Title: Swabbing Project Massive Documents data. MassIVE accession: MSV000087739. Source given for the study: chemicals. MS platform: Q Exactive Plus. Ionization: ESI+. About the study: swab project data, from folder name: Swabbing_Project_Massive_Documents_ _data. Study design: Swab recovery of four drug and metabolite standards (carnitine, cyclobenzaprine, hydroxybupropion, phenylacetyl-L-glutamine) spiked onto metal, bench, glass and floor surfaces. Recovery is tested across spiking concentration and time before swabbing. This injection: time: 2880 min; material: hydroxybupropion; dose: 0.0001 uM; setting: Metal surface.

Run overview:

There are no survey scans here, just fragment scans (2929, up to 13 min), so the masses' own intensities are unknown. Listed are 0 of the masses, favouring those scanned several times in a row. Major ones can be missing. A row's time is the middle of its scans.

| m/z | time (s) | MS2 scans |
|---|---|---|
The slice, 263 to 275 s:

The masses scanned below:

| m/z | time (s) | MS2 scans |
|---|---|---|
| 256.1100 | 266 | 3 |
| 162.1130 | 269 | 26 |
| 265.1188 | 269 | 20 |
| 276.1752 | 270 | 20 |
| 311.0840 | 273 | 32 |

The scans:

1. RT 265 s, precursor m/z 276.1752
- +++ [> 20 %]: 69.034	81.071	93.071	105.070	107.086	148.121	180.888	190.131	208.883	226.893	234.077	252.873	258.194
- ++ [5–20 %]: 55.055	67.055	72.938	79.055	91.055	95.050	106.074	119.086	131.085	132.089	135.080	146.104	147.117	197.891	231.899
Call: Ion formula C20H22N+; adduct and structure open. A better scan would help confirm this. Much of the strong signal is not assigned to this ion.

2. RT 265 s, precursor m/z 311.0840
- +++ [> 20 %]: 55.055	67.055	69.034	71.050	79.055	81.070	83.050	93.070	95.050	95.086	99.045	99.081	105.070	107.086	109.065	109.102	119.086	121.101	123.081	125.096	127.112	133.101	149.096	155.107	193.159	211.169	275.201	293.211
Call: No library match. Formula: undetermined. Low-mass fragments fit 119.086 C9H11+, 109.102 C8H13+, 107.086 C8H11+, 105.070 C8H9+, 95.086 C7H11+, 93.070 C7H9+, 83.050 C5H7O+, 81.070 C6H9+, 79.055 C6H7+, 71.050 C4H7O+, 69.034 C4H5O+, 67.055 C5H7+, 55.055 C4H7+.

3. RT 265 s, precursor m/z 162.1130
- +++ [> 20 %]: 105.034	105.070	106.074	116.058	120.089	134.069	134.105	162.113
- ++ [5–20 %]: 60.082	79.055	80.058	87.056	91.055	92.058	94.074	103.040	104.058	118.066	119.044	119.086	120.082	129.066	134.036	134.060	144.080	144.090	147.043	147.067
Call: Ion formula C7H16NO3+; adduct and structure open. A better scan would help confirm this. Much of the strong signal is not assigned to this ion.

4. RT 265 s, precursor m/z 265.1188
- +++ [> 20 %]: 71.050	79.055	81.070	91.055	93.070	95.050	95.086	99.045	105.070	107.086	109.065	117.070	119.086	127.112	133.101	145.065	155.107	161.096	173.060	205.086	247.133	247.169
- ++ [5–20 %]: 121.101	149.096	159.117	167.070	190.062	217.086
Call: Ion formula C13H17N2O4+; adduct and structure open. A better scan would help confirm this.
Peak formulas, by exact mass:
  71.050 C4H7O+
  79.055 C6H7+
  81.070 C6H9+
  91.055 C7H7+
  93.070 C7H9+
  95.050 C6H7O+
  95.086 C7H11+
  99.045 C5H7O2+
  105.070 C8H9+
  107.086 C8H11+
  109.065 C7H9O+
  117.070 C9H9+
  119.086 C9H11+
  121.101 C9H13+
  133.101 C10H13+
  145.065 C10H9O+
  149.096 C10H13O+
  155.107 C9H15O2+
  159.117 C12H15+
  161.096 C11H13O+
  167.070 C9H11O3+ (loss of C4H6N2O)
  173.060 C11H9O2+ (loss of C2H8N2O2)
  190.062 C11H10O3+•
  205.086 C12H13O3+ (loss of CH4N2O)

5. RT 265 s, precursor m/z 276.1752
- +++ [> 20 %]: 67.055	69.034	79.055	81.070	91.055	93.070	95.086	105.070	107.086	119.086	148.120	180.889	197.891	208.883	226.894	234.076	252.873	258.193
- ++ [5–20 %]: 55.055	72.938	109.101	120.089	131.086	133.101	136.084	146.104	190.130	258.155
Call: Ion formula C20H22N+; adduct and structure open. A better scan would help confirm this. Much of the strong signal is not assigned to this ion.

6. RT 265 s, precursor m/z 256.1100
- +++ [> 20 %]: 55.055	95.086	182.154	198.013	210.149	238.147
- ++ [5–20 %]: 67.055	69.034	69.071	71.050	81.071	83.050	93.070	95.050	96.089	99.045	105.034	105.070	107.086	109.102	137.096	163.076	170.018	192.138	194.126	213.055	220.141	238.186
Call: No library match. Formula: undetermined. Low-mass fragments fit 109.102 C8H13+, 107.086 C8H11+, 105.070 C8H9+, 99.045 C5H7O2+, 95.086 C7H11+, 95.050 C6H7O+, 93.070 C7H9+, 81.071 C6H9+, 71.050 C4H7O+, 69.071 C5H9+, 69.034 C4H5O+, 67.055 C5H7+, 55.055 C4H7+.

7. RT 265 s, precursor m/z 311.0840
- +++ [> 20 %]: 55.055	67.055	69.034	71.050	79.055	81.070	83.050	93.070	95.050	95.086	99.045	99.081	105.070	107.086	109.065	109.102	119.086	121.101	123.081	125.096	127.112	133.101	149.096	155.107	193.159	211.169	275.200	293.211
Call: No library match. Formula: undetermined. Low-mass fragments fit 119.086 C9H11+, 109.102 C8H13+, 107.086 C8H11+, 105.070 C8H9+, 95.086 C7H11+, 93.070 C7H9+, 81.070 C6H9+, 79.055 C6H7+, 71.050 C4H7O+, 69.034 C4H5O+, 67.055 C5H7+, 55.055 C4H7+.

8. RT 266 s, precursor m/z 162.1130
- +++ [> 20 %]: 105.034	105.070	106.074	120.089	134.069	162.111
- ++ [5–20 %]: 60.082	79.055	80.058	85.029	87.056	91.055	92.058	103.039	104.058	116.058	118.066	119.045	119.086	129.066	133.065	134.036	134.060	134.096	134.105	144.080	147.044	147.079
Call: Ion formula C7H16NO3+; adduct and structure open. A better scan would help confirm this. Much of the strong signal is not assigned to this ion.

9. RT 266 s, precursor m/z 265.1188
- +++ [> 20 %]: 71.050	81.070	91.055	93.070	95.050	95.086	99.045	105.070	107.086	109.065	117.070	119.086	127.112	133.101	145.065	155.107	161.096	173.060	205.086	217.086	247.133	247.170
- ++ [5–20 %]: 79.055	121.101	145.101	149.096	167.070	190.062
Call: Ion formula C13H17N2O4+; adduct and structure open. A better scan would help confirm this.
Peak formulas, by exact mass:
  71.050 C4H7O+
  79.055 C6H7+
  81.070 C6H9+
  91.055 C7H7+
  93.070 C7H9+
  95.050 C6H7O+
  95.086 C7H11+
  99.045 C5H7O2+
  105.070 C8H9+
  107.086 C8H11+
  109.065 C7H9O+
  117.070 C9H9+
  119.086 C9H11+
  121.101 C9H13+
  133.101 C10H13+
  145.065 C10H9O+
  145.101 C11H13+
  149.096 C10H13O+
  155.107 C9H15O2+
  161.096 C11H13O+
  167.070 C9H11O3+ (loss of C4H6N2O)
  173.060 C11H9O2+ (loss of C2H8N2O2)
  190.062 C11H10O3+•
  205.086 C12H13O3+ (loss of CH4N2O)

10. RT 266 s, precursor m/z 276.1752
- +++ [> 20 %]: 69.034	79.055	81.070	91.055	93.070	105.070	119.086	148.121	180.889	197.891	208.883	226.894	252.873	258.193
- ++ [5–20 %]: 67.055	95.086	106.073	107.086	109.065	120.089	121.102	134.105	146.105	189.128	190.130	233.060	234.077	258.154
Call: Ion formula C20H22N+; adduct and structure open. A better scan would help confirm this. Much of the strong signal is not assigned to this ion.

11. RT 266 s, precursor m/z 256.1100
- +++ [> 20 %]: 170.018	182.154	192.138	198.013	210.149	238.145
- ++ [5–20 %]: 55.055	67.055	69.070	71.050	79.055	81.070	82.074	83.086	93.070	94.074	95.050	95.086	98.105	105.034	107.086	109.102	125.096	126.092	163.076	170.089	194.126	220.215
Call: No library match. Formula: undetermined. Low-mass fragments fit 109.102 C8H13+, 107.086 C8H11+, 95.086 C7H11+, 93.070 C7H9+, 83.086 C6H11+, 81.070 C6H9+, 79.055 C6H7+, 71.050 C4H7O+, 69.070 C5H9+, 67.055 C5H7+, 55.055 C4H7+.

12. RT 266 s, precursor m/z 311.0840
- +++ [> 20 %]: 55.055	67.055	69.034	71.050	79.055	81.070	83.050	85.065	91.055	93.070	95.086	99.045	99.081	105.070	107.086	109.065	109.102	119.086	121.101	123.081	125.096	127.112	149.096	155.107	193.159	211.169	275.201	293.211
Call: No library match. Formula: undetermined. Low-mass fragments fit 119.086 C9H11+, 109.102 C8H13+, 107.086 C8H11+, 105.070 C8H9+, 95.086 C7H11+, 93.070 C7H9+, 91.055 C7H7+, 85.065 C5H9O+, 83.050 C5H7O+, 81.070 C6H9+, 79.055 C6H7+, 71.050 C4H7O+, 69.034 C4H5O+, 67.055 C5H7+, 55.055 C4H7+.

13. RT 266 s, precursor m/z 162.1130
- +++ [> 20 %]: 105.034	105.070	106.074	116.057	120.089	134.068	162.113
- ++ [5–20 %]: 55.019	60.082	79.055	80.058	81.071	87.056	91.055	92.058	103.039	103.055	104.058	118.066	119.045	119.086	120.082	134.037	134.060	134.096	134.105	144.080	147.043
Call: Ion formula C7H16NO3+; adduct and structure open. A better scan would help confirm this. Much of the strong signal is not assigned to this ion.

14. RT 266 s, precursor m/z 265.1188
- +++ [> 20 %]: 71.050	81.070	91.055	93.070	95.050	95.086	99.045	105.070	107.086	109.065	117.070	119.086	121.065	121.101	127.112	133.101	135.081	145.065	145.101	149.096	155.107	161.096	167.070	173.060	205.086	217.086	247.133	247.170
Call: Ion formula C13H17N2O4+; adduct and structure open. A better scan would help confirm this.
Peak formulas, by exact mass:
  71.050 C4H7O+
  81.070 C6H9+
  91.055 C7H7+
  93.070 C7H9+
  95.050 C6H7O+
  95.086 C7H11+
  99.045 C5H7O2+
  105.070 C8H9+
  107.086 C8H11+
  109.065 C7H9O+
  117.070 C9H9+
  119.086 C9H11+
  121.065 C8H9O+
  121.101 C9H13+
  133.101 C10H13+
  135.081 C9H11O+
  145.065 C10H9O+
  145.101 C11H13+
  149.096 C10H13O+
  155.107 C9H15O2+
  161.096 C11H13O+
  167.070 C9H11O3+ (loss of C4H6N2O)
  173.060 C11H9O2+ (loss of C2H8N2O2)
  205.086 C12H13O3+ (loss of CH4N2O)

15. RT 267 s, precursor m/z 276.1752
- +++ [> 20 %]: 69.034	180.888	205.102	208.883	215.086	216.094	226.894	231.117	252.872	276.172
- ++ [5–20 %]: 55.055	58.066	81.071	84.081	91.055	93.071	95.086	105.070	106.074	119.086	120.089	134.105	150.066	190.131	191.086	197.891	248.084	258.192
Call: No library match. Formula: undetermined. Mass differences fit C2H7N to 231.117. Low-mass fragments fit 119.086 C9H11+, 105.070 C8H9+, 95.086 C7H11+, 93.071 C7H9+, 91.055 C7H7+, 84.081 C5H10N+, 81.071 C6H9+, 69.034 C4H5O+, 58.066 C3H8N+, 55.055 C4H7+.

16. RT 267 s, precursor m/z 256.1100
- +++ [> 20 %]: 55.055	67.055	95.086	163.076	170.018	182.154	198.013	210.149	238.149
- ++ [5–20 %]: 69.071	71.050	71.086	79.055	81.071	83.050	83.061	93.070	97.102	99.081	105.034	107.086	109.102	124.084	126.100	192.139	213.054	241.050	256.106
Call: Best ion formula, uncertain: C13H19ClNO2+. The call may need more than this one scan.

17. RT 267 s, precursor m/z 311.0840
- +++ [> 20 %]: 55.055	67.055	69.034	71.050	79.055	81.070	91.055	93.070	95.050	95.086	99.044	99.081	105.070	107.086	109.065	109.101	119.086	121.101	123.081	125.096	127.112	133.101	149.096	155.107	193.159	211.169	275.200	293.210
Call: Tentatively Sulfadimethoxine, COc1cc(NS(=O)(=O)c2ccc(N)cc2)nc(OC)n1 or a related isomer (C12H14N4O4S, [M+H]+). A better scan would help confirm this.
Peak formulas, by exact mass:
  55.055 C4H7+
  67.055 C5H7+
  69.034 C4H5O+
  71.050 C4H7O+
  79.055 C6H7+
  81.070 C6H9+
  91.055 C7H7+
  93.070 C7H9+
  95.050 C6H7O+
  95.086 C7H11+
  99.044 C5H7O2+
  99.081 C6H11O+
  105.070 C8H9+
  107.086 C8H11+
  109.065 C7H9O+
  109.101 C8H13+
  119.086 C9H11+
  121.101 C9H13+
  123.081 C8H11O+
  125.096 C8H13O+
  133.101 C10H13+
  149.096 C10H13O+
  155.107 C9H15O2+
Structure candidates for C12H14N4O4S [M+H]+, most likely first:
  Sulfadimethoxine, COc1cc(NS(=O)(=O)c2ccc(N)cc2)nc(OC)n1 (0.20)
  Sulfadoxine, COc1ncnc(NS(=O)(=O)c2ccc(N)cc2)c1OC (0.06)
  none of these (0.74)

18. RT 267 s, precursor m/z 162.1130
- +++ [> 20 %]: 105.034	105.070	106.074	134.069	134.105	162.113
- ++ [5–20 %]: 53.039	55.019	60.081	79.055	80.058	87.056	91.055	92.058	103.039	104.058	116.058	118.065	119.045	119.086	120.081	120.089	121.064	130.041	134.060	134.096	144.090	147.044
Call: Ion formula C7H16NO3+; adduct and structure open. A better scan would help confirm this. Much of the strong signal is not assigned to this ion.

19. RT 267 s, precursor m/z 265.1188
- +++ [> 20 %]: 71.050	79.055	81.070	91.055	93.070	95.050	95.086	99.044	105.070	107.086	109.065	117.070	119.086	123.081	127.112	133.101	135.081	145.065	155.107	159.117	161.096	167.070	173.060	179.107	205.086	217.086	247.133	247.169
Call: Ion formula C13H17N2O4+; adduct and structure open. A better scan would help confirm this.
Peak formulas, by exact mass:
  71.050 C4H7O+
  79.055 C6H7+
  81.070 C6H9+
  91.055 C7H7+
  93.070 C7H9+
  95.050 C6H7O+
  95.086 C7H11+
  99.044 C5H7O2+
  105.070 C8H9+
  107.086 C8H11+
  109.065 C7H9O+
  117.070 C9H9+
  119.086 C9H11+
  123.081 C8H11O+
  133.101 C10H13+
  135.081 C9H11O+
  145.065 C10H9O+
  155.107 C9H15O2+
  159.117 C12H15+
  161.096 C11H13O+
  167.070 C9H11O3+ (loss of C4H6N2O)
  173.060 C11H9O2+ (loss of C2H8N2O2)
  179.107 C11H15O2+ (loss of C2H2N2O2)
  205.086 C12H13O3+ (loss of CH4N2O)

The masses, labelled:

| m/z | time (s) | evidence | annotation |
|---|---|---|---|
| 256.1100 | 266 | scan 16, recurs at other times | tentatively C13H19ClNO2+ (perhaps background, or a peak's tail) |
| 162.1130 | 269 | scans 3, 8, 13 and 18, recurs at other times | probably C7H16NO3+ (the spectrum may be mixed) (perhaps background, or a peak's tail) |
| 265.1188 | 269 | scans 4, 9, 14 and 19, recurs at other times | probably C13H17N2O4+ (perhaps background, or a peak's tail) |
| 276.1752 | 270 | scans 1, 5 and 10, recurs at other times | probably C20H22N+ (the spectrum may be mixed) (perhaps background, or a peak's tail) |
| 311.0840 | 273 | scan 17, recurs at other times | tentatively Sulfadimethoxine or an isomer, C12H14N4O4S [M+H]+, often an added standard (perhaps background, or a peak's tail) |